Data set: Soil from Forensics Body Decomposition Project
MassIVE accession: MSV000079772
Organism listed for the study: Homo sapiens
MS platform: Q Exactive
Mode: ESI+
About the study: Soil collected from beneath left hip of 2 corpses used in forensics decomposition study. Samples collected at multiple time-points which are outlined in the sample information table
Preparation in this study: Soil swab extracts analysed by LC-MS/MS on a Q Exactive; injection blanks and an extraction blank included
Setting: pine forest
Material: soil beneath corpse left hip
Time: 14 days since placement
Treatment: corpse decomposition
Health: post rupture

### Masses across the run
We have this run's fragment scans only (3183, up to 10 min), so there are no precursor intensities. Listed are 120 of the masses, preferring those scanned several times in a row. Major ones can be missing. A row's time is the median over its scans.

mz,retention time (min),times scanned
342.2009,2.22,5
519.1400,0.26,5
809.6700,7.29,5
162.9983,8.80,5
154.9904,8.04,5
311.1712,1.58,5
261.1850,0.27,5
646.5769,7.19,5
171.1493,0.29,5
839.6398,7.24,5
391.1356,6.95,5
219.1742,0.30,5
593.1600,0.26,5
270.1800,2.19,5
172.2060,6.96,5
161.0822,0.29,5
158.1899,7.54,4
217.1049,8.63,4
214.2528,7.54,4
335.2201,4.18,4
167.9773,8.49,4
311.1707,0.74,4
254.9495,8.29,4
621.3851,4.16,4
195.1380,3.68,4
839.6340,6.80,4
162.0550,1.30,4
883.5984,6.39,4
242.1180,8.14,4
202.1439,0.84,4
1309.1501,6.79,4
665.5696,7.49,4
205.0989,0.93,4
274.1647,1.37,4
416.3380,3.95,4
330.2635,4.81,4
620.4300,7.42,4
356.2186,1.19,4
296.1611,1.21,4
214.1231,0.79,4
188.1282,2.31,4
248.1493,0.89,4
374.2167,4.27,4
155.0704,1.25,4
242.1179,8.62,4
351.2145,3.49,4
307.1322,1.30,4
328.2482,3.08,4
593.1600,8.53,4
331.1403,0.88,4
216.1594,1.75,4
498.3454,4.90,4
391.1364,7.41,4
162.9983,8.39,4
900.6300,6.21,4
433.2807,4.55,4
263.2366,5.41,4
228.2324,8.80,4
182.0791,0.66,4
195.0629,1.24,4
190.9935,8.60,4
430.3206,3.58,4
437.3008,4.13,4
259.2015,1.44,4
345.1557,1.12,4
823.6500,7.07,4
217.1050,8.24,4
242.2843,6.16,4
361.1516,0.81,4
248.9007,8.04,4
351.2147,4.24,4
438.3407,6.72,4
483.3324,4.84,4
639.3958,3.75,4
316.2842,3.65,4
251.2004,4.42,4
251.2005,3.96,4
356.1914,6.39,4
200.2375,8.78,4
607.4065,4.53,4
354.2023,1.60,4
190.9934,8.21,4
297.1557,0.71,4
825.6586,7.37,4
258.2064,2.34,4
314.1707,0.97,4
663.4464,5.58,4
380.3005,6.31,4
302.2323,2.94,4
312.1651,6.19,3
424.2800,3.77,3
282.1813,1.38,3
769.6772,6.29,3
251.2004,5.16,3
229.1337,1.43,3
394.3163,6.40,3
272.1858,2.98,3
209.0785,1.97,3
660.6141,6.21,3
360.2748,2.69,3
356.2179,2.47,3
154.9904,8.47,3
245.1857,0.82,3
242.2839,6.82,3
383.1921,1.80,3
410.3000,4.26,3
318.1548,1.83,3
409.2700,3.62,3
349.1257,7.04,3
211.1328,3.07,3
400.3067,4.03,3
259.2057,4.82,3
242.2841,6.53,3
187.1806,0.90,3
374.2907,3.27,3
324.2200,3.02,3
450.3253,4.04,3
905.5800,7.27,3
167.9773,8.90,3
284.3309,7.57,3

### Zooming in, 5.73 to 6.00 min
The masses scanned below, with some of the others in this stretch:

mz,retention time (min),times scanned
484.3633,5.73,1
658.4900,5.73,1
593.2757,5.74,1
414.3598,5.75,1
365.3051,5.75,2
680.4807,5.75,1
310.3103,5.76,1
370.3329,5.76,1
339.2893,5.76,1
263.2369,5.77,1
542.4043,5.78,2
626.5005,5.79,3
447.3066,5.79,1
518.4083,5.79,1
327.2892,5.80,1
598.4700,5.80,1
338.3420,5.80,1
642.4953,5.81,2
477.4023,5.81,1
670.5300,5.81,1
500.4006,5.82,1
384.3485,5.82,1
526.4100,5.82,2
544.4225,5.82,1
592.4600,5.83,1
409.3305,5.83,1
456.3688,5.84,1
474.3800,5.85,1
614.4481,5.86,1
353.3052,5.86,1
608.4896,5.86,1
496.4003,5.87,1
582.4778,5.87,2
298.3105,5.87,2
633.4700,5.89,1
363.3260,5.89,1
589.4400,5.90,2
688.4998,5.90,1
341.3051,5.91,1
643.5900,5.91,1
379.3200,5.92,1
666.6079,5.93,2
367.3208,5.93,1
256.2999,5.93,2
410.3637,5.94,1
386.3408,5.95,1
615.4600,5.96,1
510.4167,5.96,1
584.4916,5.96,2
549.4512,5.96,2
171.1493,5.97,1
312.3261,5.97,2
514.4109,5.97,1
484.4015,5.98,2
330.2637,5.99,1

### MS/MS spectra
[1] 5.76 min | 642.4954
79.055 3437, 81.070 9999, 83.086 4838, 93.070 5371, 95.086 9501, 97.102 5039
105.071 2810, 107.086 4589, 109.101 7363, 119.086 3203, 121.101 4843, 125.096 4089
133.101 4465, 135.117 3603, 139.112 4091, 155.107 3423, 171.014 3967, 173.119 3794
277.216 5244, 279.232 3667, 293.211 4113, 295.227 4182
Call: Tentative composition C36H68NO8+. A better scan would help confirm this. Estimated probability 0.54.
Fragment ions:
  79.055 C6H7+
  81.070 C6H9+
  83.086 C6H11+
  93.070 C7H9+
  95.086 C7H11+
  97.102 C7H13+
  107.086 C8H11+
  109.101 C8H13+
  119.086 C9H11+
  135.117 C10H15+
  139.112 C9H15O+
  155.107 C9H15O2+
  173.119 C12H15N+•
  277.216 C18H29O2+
  279.232 C18H31O2+
  293.211 C18H29O3+
  295.227 C18H31O3+

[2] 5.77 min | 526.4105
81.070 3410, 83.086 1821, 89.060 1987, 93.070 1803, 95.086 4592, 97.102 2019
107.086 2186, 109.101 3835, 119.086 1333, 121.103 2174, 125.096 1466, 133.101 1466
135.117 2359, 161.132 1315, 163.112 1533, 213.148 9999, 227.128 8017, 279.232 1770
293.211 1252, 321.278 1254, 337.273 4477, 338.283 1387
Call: Tentative composition C30H56NO6+. Estimated probability 0.57.
Fragment ions:
  81.070 C6H9+
  83.086 C6H11+
  93.070 C7H9+
  95.086 C7H11+
  97.102 C7H13+
  107.086 C8H11+
  109.101 C8H13+
  119.086 C9H11+
  135.117 C10H15+
  161.132 C12H17+
  163.112 C11H15O+
  213.148 C12H21O3+
  227.128 C12H19O4+
  279.232 C18H31O2+
  293.211 C18H29O3+
  321.278 C21H37O2+
  337.273 C21H37O3+ loss of C9H19NO3

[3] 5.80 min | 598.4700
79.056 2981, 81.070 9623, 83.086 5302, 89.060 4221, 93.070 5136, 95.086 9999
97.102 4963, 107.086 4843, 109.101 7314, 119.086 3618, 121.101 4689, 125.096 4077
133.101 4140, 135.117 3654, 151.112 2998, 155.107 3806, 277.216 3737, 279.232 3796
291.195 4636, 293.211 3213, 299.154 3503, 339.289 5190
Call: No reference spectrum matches. Formula: undetermined. By mass alone: 151.112 C10H15O+, 135.117 C10H15+, 119.086 C9H11+, 109.101 C8H13+, 107.086 C8H11+, 97.102 C7H13+, 95.086 C7H11+, 93.070 C7H9+, 89.060 C4H9O2+, 83.086 C6H11+, 81.070 C6H9+.

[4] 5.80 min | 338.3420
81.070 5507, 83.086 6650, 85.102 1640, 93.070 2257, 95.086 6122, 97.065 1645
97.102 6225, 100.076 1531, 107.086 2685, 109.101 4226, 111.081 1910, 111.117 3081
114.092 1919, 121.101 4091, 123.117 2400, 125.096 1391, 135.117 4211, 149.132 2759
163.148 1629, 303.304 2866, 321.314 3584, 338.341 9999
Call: Ion formula C22H44NO+; adduct and structure open. Estimated probability 1.00.
Fragment ions:
  81.070 C6H9+
  83.086 C6H11+
  85.102 C6H13+
  93.070 C7H9+
  95.086 C7H11+
  97.065 C6H9O+
  97.102 C7H13+
  100.076 C5H10NO+
  107.086 C8H11+
  109.101 C8H13+
  111.081 C7H11O+
  111.117 C8H15+
  114.092 C6H12NO+
  123.117 C9H15+
  135.117 C10H15+
  149.132 C11H17+
  163.148 C12H19+
  303.304 C22H39+ loss of H2O + NH3
  321.314 C22H41O+ loss of NH3
  338.341 C22H44NO+ precursor

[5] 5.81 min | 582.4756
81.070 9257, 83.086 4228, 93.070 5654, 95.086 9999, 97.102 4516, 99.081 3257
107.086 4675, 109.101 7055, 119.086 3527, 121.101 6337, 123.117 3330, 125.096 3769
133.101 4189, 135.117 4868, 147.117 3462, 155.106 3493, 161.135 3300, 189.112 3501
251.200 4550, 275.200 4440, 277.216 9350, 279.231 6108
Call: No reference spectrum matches. Formula: undetermined. By mass alone: 147.117 C11H15+, 135.117 C10H15+, 123.117 C9H15+, 119.086 C9H11+, 109.101 C8H13+, 107.086 C8H11+, 99.081 C6H11O+, 97.102 C7H13+, 95.086 C7H11+, 93.070 C7H9+, 83.086 C6H11+, 81.070 C6H9+.

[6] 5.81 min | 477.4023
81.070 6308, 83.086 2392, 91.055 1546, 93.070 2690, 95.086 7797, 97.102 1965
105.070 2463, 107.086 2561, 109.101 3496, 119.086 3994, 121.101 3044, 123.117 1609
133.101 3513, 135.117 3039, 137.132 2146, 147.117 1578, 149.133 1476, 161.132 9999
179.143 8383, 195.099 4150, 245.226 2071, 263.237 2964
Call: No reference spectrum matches. Formula: undetermined. By mass alone: 161.132 C12H17+, 149.133 C11H17+, 147.117 C11H15+, 137.132 C10H17+, 135.117 C10H15+, 123.117 C9H15+, 119.086 C9H11+, 109.101 C8H13+, 107.086 C8H11+, 105.070 C8H9+, 97.102 C7H13+, 95.086 C7H11+, 93.070 C7H9+, 91.055 C7H7+, 83.086 C6H11+, 81.070 C6H9+.

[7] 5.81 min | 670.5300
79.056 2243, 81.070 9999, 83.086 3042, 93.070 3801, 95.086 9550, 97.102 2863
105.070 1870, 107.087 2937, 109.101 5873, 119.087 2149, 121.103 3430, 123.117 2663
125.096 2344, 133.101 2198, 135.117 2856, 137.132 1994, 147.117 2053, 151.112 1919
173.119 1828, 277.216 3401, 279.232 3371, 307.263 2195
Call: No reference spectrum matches. Formula: undetermined. By mass alone: 151.112 C10H15O+, 147.117 C11H15+, 137.132 C10H17+, 135.117 C10H15+, 123.117 C9H15+, 109.101 C8H13+, 105.070 C8H9+, 97.102 C7H13+, 95.086 C7H11+, 93.070 C7H9+, 83.086 C6H11+, 81.070 C6H9+.

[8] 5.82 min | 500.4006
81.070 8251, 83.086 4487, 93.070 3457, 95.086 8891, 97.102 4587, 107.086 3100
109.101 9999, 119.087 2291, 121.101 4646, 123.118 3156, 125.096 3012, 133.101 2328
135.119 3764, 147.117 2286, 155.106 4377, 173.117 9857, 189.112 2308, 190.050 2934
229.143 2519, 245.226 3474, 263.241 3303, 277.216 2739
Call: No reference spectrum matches. Formula: undetermined. By mass alone: 147.117 C11H15+, 109.101 C8H13+, 107.086 C8H11+, 97.102 C7H13+, 95.086 C7H11+, 93.070 C7H9+, 83.086 C6H11+, 81.070 C6H9+.

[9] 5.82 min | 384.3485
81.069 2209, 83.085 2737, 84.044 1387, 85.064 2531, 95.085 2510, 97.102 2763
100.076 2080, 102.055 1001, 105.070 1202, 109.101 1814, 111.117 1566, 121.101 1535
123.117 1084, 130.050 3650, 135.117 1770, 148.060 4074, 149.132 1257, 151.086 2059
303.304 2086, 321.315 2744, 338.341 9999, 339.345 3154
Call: Tentative composition C23H46NO3+. Estimated probability 0.83.
Fragment ions:
  81.069 C6H9+
  83.085 C6H11+
  84.044 C4H6NO+
  85.064 C5H9O+
  95.085 C7H11+
  97.102 C7H13+
  100.076 C5H10NO+
  102.055 C4H8NO2+
  105.070 C8H9+
  109.101 C8H13+
  111.117 C8H15+
  123.117 C9H15+
  130.050 C5H8NO3+
  135.117 C10H15+
  149.132 C11H17+
  303.304 C22H39+
  321.315 C22H41O+ loss of CH5NO2
  338.341 C22H44NO+ loss of CH2O2

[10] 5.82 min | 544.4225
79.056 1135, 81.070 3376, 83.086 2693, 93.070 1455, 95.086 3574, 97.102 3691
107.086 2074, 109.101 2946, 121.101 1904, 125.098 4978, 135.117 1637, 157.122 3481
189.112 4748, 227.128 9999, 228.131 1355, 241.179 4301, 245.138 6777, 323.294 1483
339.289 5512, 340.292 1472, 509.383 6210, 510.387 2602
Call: Tentative composition C30H58NO7+.
Fragment ions:
  81.070 C6H9+
  83.086 C6H11+
  93.070 C7H9+
  95.086 C7H11+
  97.102 C7H13+
  107.086 C8H11+
  109.101 C8H13+
  135.117 C10H15+
  157.122 C9H17O2+
  189.112 C9H17O4+
  227.128 C12H19O4+
  241.179 C14H25O3+
  245.138 C12H21O5+
  323.294 C21H39O2+
  339.289 C21H39O3+
  509.383 C30H53O6+ loss of H2O + NH3

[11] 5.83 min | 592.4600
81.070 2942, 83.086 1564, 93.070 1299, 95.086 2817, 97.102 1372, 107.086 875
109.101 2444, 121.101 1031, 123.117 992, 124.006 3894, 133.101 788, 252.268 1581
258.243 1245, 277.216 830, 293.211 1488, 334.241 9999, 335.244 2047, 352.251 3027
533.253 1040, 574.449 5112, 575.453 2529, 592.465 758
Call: Likely formula C32H65NO6S ([M+H]+, ion C32H66NO6S+). Estimated probability 0.90.
Fragment ions:
  81.070 C6H9+
  83.086 C6H11+
  93.070 C7H9+
  95.086 C7H11+
  97.102 C7H13+
  107.086 C8H11+
  109.101 C8H13+
  123.117 C9H15+
  124.006 C2H6NO3S+
  252.268 C17H34N+
  258.243 C15H32NO2+
  277.216 C18H29O2+
  293.211 C18H29O3+
  334.241 C17H36NO3S+
  352.251 C17H38NO4S+
  574.449 C32H64NO5S+ loss of H2O
  592.465 C32H66NO6S+ precursor
Structure candidates for C32H65NO6S [M+H]+, most likely first:
  0.34 CC(C)CCCCCCCCCCCC(O)C(CS(=O)(=O)O)NC(=O)C(O)CCCCCCCCCCC(C)C
  0.12 CCCCCCCCCCCCCCC(O)C(CS(=O)(=O)O)NC(=O)C(O)CCCCCCCCCCCCC
  0.54 something else

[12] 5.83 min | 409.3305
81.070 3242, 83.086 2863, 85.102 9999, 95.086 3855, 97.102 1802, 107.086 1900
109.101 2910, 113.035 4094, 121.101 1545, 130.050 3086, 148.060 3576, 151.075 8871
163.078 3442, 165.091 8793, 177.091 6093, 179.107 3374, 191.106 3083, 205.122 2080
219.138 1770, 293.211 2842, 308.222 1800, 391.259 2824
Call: Likely formula C25H44O4 ([M+H]+, ion C25H45O4+). Estimated probability 0.75.
Fragment ions:
  81.070 C6H9+
  83.086 C6H11+
  85.102 C6H13+
  95.086 C7H11+
  97.102 C7H13+
  107.086 C8H11+
  109.101 C8H13+
  151.075 C9H11O2+
  165.091 C10H13O2+
  177.091 C11H13O2+
  179.107 C11H15O2+
  191.106 C12H15O2+
  205.122 C13H17O2+
  219.138 C14H19O2+
  293.211 C18H29O3+ loss of C7H16O

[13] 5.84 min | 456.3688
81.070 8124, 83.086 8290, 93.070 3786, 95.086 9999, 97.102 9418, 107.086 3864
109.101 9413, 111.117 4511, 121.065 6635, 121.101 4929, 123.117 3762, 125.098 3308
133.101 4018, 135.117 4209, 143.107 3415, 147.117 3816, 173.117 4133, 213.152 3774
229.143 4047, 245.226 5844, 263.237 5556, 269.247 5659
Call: Precursor ion composition C26H50NO5+; no structure assigned.
Fragment ions:
  81.070 C6H9+
  83.086 C6H11+
  93.070 C7H9+
  95.086 C7H11+
  97.102 C7H13+
  107.086 C8H11+
  109.101 C8H13+
  111.117 C8H15+
  121.065 C8H9O+
  123.117 C9H15+
  135.117 C10H15+
  143.107 C8H15O2+
  147.117 C11H15+
  173.117 C9H17O3+
  213.152 C15H19N+•
  229.143 C12H21O4+
  245.226 C18H29+
  263.237 C18H31O+ loss of C8H19NO4
  269.247 C17H33O2+ loss of C9H17NO3

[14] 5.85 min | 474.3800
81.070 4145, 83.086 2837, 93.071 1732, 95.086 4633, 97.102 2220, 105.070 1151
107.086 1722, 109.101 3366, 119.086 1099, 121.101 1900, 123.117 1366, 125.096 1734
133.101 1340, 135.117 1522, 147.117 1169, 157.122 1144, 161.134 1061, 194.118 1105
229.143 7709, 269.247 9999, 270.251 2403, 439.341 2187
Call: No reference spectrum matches. Candidate ion formulas, none certain: C26H52NO6+, score 0.49. By mass alone: 157.122 C9H17O2+, 147.117 C11H15+, 135.117 C10H15+, 123.117 C9H15+, 119.086 C9H11+, 109.101 C8H13+, 107.086 C8H11+, 105.070 C8H9+, 97.102 C7H13+, 95.086 C7H11+, 83.086 C6H11+, 81.070 C6H9+.

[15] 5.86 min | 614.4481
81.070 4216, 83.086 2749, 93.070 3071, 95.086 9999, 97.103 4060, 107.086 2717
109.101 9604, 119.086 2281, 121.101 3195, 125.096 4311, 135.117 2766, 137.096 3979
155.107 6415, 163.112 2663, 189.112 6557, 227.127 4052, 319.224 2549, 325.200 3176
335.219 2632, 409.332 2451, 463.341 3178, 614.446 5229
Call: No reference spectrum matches. Formula: undetermined. By mass alone: 135.117 C10H15+, 119.086 C9H11+, 109.101 C8H13+, 107.086 C8H11+, 95.086 C7H11+, 93.070 C7H9+, 83.086 C6H11+, 81.070 C6H9+.

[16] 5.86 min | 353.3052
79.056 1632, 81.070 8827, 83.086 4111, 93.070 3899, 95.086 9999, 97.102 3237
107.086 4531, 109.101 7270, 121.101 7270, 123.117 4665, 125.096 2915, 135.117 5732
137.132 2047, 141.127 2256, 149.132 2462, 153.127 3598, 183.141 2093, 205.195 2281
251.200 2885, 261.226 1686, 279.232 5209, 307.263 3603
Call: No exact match. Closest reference: FA 18:1 ethyl ester ([M+H]+ 311.2945), shifted by +42.0106 (+C2H2O). That gives C22H40O3 ([M+H]+). Treat the relationship as a lead only.
Fragment ions:
  81.070 C6H9+
  83.086 C6H11+
  93.070 C7H9+
  95.086 C7H11+
  97.102 C7H13+
  107.086 C8H11+
  109.101 C8H13+
  123.117 C9H15+
  135.117 C10H15+
  137.132 C10H17+
  141.127 C9H17O+
  149.132 C11H17+
  153.127 C10H17O+
  205.195 C15H25+ loss of C7H16O3
  307.263 C20H35O2+ loss of C2H6O

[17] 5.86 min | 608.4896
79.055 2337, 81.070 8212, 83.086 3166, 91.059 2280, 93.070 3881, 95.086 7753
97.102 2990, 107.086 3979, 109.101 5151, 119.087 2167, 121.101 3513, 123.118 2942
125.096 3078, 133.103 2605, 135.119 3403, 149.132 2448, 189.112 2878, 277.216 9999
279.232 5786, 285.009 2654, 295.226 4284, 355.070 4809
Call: Tentative composition C36H66NO6+.
Fragment ions:
  79.055 C6H7+
  81.070 C6H9+
  83.086 C6H11+
  93.070 C7H9+
  95.086 C7H11+
  97.102 C7H13+
  107.086 C8H11+
  109.101 C8H13+
  149.132 C11H17+
  189.112 C9H17O4+
  277.216 C18H29O2+
  279.232 C18H31O2+
  295.226 C18H31O3+

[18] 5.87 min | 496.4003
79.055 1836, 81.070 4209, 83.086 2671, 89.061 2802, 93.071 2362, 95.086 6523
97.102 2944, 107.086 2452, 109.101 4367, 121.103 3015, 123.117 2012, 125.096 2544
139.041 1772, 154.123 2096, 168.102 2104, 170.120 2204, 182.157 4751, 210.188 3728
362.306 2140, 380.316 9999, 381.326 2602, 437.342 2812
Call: Tentative composition C29H54NO5+.

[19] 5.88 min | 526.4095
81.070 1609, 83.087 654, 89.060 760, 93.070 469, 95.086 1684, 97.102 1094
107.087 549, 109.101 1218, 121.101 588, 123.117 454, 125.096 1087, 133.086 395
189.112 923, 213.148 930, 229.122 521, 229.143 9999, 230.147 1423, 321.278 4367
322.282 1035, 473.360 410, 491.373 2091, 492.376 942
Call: Tentative composition C30H56NO6+. Another ion of the same compound would help confirm this. Estimated probability 0.77.
Fragment ions:
  81.070 C6H9+
  93.070 C7H9+
  95.086 C7H11+
  97.102 C7H13+
  109.101 C8H13+
  123.117 C9H15+
  189.112 C9H17O4+
  213.148 C12H21O3+
  229.122 C15H17O2+
  229.143 C12H21O4+
  321.278 C21H37O2+
  491.373 C30H51O5+ loss of H2O + NH3

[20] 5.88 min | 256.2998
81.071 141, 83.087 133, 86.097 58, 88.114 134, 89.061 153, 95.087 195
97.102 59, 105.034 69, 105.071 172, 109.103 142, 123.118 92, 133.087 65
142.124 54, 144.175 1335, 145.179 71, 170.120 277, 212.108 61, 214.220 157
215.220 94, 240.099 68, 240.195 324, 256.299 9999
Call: Tentative composition C17H38N+.

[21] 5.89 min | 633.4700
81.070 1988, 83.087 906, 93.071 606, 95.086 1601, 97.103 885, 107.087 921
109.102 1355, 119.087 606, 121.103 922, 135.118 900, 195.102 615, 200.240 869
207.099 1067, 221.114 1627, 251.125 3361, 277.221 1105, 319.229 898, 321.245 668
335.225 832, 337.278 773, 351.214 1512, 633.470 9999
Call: Tentative composition C36H66NaO7+. Estimated probability 0.60.
Fragment ions:
  81.070 C6H9+
  95.086 C7H11+
  109.102 C8H13+
  195.102 C11H15O3+
  207.099 C10H16NaO3+
  221.114 C11H18NaO3+
  251.125 C12H20NaO4+
  351.214 C18H32NaO5+
  633.470 C36H66NaO7+ precursor

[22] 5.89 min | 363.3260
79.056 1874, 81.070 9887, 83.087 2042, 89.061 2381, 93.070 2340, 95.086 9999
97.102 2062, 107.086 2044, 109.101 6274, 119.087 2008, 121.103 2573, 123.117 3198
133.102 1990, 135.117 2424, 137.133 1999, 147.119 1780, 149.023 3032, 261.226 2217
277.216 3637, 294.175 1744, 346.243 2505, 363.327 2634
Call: Likely formula C24H42O2 ([M+H]+, ion C24H43O2+).

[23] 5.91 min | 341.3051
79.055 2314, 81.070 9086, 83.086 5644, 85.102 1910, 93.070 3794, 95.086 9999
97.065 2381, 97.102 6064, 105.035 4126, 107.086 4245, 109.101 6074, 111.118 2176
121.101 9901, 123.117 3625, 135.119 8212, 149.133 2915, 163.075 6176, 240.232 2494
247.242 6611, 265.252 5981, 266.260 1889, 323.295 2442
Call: Ion formula C21H41O3+; adduct and structure open. Estimated probability 1.00. Likely class: Fatty Acyls.
Fragment ions:
  79.055 C6H7+
  81.070 C6H9+
  83.086 C6H11+
  93.070 C7H9+
  95.086 C7H11+
  97.065 C6H9O+
  97.102 C7H13+
  107.086 C8H11+
  109.101 C8H13+
  123.117 C9H15+
  149.133 C11H17+
  247.242 C18H31+
  265.252 C18H33O+ loss of C3H8O2
  323.295 C21H39O2+ loss of H2O

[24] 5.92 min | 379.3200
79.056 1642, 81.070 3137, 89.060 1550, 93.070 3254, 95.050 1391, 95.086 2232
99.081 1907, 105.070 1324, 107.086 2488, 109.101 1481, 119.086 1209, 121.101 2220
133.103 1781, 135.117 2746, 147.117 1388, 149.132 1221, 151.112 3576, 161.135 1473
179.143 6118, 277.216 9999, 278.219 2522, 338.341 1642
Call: Ion formula C24H43O3+; adduct and structure open. Estimated probability 0.99.
Fragment ions:
  81.070 C6H9+
  93.070 C7H9+
  95.050 C6H7O+
  95.086 C7H11+
  99.081 C6H11O+
  105.070 C8H9+
  107.086 C8H11+
  109.101 C8H13+
  119.086 C9H11+
  135.117 C10H15+
  147.117 C11H15+
  149.132 C11H17+
  151.112 C10H15O+
  179.143 C12H19O+
  277.216 C18H29O2+ loss of C6H14O

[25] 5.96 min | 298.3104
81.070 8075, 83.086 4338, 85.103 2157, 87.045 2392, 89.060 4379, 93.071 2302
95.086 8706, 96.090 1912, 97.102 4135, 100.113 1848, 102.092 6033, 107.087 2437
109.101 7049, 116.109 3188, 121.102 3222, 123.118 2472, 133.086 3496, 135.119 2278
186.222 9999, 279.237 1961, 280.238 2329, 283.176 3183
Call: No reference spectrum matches. Formula: undetermined. By mass alone: 102.092 C5H12NO+, 97.102 C7H13+, 95.086 C7H11+, 89.060 C4H9O2+, 83.086 C6H11+, 81.070 C6H9+.

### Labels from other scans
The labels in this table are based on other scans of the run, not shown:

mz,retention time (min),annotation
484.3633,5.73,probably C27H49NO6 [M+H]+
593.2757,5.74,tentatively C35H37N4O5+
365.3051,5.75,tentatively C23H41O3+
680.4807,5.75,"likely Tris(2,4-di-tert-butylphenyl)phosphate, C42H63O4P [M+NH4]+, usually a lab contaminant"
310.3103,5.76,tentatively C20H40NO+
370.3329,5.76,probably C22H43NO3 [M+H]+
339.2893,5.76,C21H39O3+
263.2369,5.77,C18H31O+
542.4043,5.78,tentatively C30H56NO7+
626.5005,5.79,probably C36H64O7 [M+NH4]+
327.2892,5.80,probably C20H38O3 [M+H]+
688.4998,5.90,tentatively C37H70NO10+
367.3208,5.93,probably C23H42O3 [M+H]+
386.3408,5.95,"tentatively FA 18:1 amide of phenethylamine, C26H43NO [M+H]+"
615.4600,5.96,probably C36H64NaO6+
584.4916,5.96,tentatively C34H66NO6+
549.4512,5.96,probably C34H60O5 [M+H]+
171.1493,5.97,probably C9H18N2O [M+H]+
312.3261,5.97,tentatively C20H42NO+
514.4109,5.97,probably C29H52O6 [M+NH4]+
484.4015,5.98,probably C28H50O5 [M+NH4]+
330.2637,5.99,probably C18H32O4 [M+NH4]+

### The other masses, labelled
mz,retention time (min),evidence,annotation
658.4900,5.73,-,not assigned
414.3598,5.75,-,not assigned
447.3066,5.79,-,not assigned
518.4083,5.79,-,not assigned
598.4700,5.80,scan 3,not assigned
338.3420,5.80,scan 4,C22H44NO+
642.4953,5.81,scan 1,tentatively C36H68NO8+
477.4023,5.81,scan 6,not assigned
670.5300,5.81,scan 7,not assigned
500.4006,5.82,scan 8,not assigned
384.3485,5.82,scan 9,tentatively C23H46NO3+
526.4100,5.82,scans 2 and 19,tentatively C30H56NO6+
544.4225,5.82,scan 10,tentatively C30H58NO7+
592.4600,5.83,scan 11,probably C32H65NO6S [M+H]+
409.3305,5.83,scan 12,probably C25H44O4 [M+H]+
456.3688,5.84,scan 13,C26H50NO5+
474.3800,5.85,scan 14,not assigned
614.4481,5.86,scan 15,not assigned
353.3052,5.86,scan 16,probably C22H40O3 [M+H]+
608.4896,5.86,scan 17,tentatively C36H66NO6+
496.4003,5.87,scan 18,tentatively C29H54NO5+
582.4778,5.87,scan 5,not assigned
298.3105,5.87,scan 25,not assigned
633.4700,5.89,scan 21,tentatively C36H66NaO7+
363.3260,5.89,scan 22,probably C24H42O2 [M+H]+
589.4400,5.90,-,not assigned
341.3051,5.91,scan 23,C21H41O3+
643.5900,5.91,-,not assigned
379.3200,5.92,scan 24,C24H43O3+
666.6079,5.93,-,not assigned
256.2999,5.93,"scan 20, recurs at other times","tentatively C17H38N+ (perhaps background, or a peak's tail)"
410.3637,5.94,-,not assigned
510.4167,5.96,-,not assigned